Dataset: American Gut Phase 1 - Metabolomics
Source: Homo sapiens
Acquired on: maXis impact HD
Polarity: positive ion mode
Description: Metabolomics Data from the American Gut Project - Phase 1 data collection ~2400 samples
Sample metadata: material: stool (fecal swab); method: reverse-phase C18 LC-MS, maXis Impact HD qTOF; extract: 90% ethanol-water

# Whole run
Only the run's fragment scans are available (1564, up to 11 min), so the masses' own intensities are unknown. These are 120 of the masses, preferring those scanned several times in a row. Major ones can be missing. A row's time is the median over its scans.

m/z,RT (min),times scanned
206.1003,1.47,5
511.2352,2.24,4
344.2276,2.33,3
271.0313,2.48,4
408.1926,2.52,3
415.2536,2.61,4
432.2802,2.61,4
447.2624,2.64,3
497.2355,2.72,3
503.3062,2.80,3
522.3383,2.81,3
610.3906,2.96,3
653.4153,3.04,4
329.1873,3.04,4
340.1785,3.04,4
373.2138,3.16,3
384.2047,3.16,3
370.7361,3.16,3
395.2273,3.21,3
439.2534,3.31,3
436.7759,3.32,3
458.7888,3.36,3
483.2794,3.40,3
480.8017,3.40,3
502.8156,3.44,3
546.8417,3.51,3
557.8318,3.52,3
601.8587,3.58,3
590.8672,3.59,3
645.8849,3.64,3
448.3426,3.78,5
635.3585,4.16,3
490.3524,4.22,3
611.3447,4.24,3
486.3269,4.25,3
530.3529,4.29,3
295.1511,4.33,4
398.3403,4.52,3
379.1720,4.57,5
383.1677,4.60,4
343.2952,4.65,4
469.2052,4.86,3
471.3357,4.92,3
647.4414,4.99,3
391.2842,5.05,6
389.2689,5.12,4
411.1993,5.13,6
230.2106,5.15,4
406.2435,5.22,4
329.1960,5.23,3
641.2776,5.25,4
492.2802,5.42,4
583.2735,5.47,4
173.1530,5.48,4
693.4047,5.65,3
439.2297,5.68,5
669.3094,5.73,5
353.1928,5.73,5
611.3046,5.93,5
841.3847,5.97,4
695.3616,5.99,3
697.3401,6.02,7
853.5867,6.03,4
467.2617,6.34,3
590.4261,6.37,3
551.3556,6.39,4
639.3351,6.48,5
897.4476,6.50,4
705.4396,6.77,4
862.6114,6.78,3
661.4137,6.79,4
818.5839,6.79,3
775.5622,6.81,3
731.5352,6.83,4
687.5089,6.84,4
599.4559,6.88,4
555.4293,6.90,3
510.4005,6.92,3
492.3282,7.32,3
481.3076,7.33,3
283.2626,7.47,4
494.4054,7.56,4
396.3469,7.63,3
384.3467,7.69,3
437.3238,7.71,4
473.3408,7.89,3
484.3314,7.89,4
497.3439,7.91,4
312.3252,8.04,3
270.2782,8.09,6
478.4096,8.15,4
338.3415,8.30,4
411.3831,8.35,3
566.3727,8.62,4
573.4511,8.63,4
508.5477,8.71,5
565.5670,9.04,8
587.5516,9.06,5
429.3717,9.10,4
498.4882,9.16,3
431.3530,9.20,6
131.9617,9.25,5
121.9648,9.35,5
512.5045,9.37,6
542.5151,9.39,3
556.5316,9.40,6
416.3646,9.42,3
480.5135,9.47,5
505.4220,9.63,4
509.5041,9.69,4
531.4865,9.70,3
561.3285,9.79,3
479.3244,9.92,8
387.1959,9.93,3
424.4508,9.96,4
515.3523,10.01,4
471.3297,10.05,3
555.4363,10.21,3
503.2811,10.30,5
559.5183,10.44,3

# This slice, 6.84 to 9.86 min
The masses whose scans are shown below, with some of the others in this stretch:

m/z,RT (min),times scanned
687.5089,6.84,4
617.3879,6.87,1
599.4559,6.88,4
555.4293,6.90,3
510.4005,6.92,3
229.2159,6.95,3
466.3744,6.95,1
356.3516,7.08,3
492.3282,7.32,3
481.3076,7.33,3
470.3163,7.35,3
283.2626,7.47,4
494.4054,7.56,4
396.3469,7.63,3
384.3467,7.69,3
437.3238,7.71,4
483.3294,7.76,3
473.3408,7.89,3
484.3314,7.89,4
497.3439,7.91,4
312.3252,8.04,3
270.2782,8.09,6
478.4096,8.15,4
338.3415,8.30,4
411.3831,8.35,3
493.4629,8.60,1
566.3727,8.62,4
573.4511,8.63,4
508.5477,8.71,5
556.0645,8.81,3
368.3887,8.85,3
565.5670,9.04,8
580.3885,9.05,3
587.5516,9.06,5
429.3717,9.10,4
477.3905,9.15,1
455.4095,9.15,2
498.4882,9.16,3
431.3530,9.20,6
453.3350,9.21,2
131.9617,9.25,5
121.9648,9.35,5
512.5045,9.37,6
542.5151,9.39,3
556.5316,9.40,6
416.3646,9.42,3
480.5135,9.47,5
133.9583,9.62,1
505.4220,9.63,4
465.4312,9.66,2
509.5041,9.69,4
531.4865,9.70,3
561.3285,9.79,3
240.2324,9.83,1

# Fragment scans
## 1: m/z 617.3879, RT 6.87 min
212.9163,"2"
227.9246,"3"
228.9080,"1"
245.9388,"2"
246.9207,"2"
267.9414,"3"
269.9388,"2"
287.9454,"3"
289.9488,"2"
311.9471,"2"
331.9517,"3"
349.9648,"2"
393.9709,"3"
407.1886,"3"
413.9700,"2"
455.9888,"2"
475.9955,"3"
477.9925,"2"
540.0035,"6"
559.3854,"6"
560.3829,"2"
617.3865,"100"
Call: Tentative composition C30H58NaO11+. A better scan would help confirm this.

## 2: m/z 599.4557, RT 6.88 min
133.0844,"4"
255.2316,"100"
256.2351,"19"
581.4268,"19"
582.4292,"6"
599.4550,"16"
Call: Tentative composition C31H65O10+. What was isolated is the M+2 isotope of that ion. (p = 0.64)

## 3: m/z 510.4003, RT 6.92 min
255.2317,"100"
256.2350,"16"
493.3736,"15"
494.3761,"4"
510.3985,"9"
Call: [M+NH4]+ of C26H52O8; a weak lead is CCCCCCCCCCCCCC(=O)OCCOCCOCCOCCOCCOCCO or something close to it. (p = 0.60).
Assigned peaks: 255.2317: C16H31O2+; 493.3736: C26H53O8+ (NH3 lost); 510.3985: C26H56NO8+ precursor

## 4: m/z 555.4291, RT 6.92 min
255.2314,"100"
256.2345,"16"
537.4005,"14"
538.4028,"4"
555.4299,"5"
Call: Tentative composition C29H61O9+. What was isolated is the M+2 isotope of that ion. (p = 0.67)

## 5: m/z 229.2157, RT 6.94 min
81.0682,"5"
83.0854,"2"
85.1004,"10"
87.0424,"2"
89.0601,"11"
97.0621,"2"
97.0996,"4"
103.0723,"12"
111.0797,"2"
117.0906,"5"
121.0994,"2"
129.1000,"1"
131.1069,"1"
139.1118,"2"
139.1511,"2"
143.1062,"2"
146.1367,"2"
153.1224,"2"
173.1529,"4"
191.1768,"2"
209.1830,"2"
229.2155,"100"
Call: Composition C14H29O2+; not identified further.

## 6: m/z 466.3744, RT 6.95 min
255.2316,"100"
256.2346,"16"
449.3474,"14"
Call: [M+NH4]+ of C24H48O7; a weak lead is CCCCCCCCCCCCCC(=O)OCCOCCOCCOCCOCCO or something close to it. (p = 0.67).
Assigned peaks: 255.2316: C16H31O2+; 449.3474: C24H49O7+ (NH3 lost)

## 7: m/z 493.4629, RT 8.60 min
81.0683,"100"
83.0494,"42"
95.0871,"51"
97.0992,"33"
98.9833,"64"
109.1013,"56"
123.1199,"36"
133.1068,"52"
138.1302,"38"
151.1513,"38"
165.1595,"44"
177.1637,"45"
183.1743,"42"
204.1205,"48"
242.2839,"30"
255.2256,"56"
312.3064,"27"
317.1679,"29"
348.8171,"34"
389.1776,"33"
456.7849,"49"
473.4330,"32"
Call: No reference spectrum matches. No confident formula. By mass alone: 109.1013 C8H13+, 83.0494 C5H7O+.

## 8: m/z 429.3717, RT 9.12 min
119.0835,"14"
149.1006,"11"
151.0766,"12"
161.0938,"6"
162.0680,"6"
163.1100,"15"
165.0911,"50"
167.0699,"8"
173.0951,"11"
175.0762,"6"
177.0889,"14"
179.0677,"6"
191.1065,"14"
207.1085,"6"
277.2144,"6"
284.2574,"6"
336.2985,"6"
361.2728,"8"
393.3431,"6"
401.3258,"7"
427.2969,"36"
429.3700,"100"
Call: Tentative composition C29H49O2+.

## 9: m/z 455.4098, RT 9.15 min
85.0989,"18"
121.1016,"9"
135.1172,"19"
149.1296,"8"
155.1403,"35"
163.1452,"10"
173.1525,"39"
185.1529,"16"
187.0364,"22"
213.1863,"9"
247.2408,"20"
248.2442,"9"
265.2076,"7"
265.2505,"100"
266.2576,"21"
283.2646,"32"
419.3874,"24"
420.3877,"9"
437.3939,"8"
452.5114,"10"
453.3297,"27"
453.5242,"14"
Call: Tentative composition C28H55O4+. A better scan would help confirm this. (p = 0.90).
Assigned peaks: 173.1525: C10H21O2+; 185.1529: C11H21O2+; 247.2408: C18H31+; 265.2505: C18H33O+ (C10H22O3 lost); 419.3874: C28H51O2+ (2 H2O lost); 437.3939: C28H53O3+ (H2O lost)

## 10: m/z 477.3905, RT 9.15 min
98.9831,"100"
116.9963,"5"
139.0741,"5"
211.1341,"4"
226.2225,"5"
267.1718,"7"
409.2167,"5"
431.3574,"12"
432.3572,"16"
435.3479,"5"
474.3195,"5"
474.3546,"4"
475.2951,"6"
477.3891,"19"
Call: [M+Na]+ of C28H54O4; a weak lead is 3-dodecanoyloxyhexadecanoic acid, CCCCCCCCCCCCCC(CC(=O)O)OC(=O)CCCCCCCCCCC or something close to it. Another ion of the same compound would help confirm this. (p = 0.59).
Assigned peaks: 139.0741: C8H11O2+; 477.3891: C28H54NaO4+ precursor

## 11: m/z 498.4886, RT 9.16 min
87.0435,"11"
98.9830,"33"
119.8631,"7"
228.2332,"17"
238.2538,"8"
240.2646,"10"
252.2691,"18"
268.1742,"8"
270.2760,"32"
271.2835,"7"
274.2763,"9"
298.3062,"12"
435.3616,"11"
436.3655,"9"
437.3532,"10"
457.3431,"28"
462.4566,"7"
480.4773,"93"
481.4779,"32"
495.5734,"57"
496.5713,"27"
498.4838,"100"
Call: Composition C31H64NO3+; not identified further. A better scan would help confirm this.

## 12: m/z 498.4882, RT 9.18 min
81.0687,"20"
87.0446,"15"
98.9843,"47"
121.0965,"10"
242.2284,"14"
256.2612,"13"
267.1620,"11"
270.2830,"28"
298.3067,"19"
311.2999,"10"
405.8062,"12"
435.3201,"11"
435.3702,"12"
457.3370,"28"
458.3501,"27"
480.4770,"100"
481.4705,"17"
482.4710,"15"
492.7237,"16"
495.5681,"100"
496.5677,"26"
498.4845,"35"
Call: Tentative composition C31H64NO3+. Some main peaks are unassigned, so the spectrum may be mixed.

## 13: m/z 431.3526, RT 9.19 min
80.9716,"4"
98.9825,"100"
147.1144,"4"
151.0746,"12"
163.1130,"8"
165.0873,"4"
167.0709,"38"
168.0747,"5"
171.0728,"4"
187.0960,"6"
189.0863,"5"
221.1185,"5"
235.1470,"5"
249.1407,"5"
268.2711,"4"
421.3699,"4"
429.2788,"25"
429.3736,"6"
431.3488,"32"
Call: Tentative composition C28H47O3+. A better scan would help confirm this. Some main peaks are unassigned, so the spectrum may be mixed.

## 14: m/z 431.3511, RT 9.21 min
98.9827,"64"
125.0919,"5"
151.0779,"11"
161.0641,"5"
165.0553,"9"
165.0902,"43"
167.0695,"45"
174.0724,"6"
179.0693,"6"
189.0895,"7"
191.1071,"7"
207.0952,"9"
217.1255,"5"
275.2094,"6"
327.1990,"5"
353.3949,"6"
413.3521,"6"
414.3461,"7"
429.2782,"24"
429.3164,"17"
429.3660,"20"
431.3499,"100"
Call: Tentative composition C28H47O3+.

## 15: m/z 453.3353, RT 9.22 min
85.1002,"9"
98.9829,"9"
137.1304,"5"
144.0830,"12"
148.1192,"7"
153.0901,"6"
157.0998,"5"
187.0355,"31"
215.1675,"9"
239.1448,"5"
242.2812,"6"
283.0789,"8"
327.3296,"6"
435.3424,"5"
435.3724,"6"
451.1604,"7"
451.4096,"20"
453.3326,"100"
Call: Composition C30H45O3+; not identified further. A better scan would help confirm this.

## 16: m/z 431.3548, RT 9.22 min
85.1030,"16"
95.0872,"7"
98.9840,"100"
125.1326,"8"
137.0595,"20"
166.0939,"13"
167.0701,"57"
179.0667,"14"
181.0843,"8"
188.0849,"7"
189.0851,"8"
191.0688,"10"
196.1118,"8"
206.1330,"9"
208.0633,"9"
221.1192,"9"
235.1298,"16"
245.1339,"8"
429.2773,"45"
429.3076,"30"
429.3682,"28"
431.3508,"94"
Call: Tentative composition C28H47O3+. A better scan would help confirm this. Some main peaks are unassigned, so the spectrum may be mixed.

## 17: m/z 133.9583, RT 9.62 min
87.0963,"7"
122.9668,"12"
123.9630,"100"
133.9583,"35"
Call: Likely inorganic or metal-containing ion. A better scan would help confirm this. (p = 0.57)

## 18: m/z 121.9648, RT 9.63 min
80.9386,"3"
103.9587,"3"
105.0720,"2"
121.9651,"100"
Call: Likely inorganic or metal-containing ion. (p = 0.80)

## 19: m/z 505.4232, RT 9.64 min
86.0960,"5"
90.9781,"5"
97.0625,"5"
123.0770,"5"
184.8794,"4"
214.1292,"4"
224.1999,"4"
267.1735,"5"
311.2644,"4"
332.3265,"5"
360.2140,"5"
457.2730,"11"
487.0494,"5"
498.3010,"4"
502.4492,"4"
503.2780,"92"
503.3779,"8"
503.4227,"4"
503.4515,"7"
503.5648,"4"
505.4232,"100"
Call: Tentative composition C30H58NaO4+. Another ion of the same compound would help confirm this.

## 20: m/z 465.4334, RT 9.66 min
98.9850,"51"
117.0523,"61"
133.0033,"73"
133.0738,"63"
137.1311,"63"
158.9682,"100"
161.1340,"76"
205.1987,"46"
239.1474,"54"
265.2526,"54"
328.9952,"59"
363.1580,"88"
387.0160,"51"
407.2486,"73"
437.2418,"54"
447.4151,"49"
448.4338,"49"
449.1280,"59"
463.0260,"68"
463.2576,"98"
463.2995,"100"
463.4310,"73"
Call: Tentative composition C30H57O3+. A better scan would help confirm this. Some main peaks are unassigned, so the spectrum may be mixed.

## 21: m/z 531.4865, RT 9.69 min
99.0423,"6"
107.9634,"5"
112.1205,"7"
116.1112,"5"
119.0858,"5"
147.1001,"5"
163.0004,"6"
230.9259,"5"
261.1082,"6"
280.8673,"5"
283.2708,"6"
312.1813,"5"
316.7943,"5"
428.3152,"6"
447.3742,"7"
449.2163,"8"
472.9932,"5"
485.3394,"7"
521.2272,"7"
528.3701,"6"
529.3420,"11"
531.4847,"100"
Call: Tentative composition C32H64N2NaO2+. Another ion of the same compound would help confirm this.

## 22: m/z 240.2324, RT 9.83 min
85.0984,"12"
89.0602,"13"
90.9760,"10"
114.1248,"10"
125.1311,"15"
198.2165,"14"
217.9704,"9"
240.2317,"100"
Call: Tentative composition C15H30NO+.

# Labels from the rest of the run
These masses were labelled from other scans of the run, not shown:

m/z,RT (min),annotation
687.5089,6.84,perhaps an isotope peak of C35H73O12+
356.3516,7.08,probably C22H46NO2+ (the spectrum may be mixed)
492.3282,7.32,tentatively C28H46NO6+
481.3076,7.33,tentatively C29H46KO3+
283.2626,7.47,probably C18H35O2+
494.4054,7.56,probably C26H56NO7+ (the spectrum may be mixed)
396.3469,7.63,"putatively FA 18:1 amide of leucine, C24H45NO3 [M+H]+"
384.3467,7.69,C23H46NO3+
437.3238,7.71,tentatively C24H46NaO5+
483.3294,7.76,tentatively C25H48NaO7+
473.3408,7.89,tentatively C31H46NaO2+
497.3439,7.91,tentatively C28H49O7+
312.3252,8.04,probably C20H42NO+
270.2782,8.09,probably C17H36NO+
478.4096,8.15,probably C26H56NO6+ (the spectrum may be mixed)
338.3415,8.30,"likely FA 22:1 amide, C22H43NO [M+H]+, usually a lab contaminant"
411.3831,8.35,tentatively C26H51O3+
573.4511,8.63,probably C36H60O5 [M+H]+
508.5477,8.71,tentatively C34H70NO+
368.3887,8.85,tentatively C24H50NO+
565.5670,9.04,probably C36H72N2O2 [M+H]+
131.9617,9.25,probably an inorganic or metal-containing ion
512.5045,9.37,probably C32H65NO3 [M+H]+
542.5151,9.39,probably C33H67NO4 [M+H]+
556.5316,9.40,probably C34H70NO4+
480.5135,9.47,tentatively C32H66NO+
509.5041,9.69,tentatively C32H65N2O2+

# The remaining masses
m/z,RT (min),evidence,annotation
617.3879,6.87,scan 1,"tentatively C30H58NaO11+, in a PEG-type series, so probably a contaminant"
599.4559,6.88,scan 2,perhaps an isotope peak of C31H65O10+
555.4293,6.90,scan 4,perhaps an isotope peak of C29H61O9+
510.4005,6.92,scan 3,"tentatively CCCCCCCCCCCCCC(=O)OCCOCCOCCOCCOCCOCCO or an isomer, C26H52O8 [M+NH4]+, usually a lab contaminant"
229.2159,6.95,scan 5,probably C14H29O2+
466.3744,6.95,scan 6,"tentatively CCCCCCCCCCCCCC(=O)OCCOCCOCCOCCOCCO or an isomer, C24H48O7 [M+NH4]+, usually a lab contaminant"
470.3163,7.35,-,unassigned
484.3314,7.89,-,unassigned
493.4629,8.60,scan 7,unassigned
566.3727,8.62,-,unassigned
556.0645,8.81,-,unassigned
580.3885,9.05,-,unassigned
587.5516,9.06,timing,probably [M+Na]+ of the molecule that gives 565.5670 (C36H72N2O2)
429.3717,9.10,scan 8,tentatively C29H49O2+
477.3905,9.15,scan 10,"tentatively 3-dodecanoyloxyhexadecanoic acid or an isomer, C28H54O4 [M+Na]+"
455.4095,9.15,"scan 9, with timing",probably [M+H]+ of the molecule that gives 477.3905 (tentatively 3-dodecanoyloxyhexadecanoic acid or an isomer)
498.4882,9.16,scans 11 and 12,probably C31H64NO3+
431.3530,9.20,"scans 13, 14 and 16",tentatively C28H47O3+ (the spectrum may be mixed)
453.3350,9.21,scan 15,probably C30H45O3+
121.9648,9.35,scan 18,probably an inorganic or metal-containing ion
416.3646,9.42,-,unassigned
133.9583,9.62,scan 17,probably an inorganic or metal-containing ion
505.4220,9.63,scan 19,tentatively C30H58NaO4+
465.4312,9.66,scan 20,tentatively C30H57O3+ (the spectrum may be mixed)
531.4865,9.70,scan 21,tentatively C32H64N2NaO2+
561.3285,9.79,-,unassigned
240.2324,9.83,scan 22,tentatively C15H30NO+

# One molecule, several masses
- At 9.04 min, 2 masses probably come from one molecule, C36H72N2O2: 565.5670 [M+H]+ and 587.5516 [M+Na]+.
- At 9.15 min, 2 masses probably come from one molecule, tentatively 3-dodecanoyloxyhexadecanoic acid or an isomer (C28H54O4): 477.3905 [M+Na]+ and 455.4095 [M+H]+.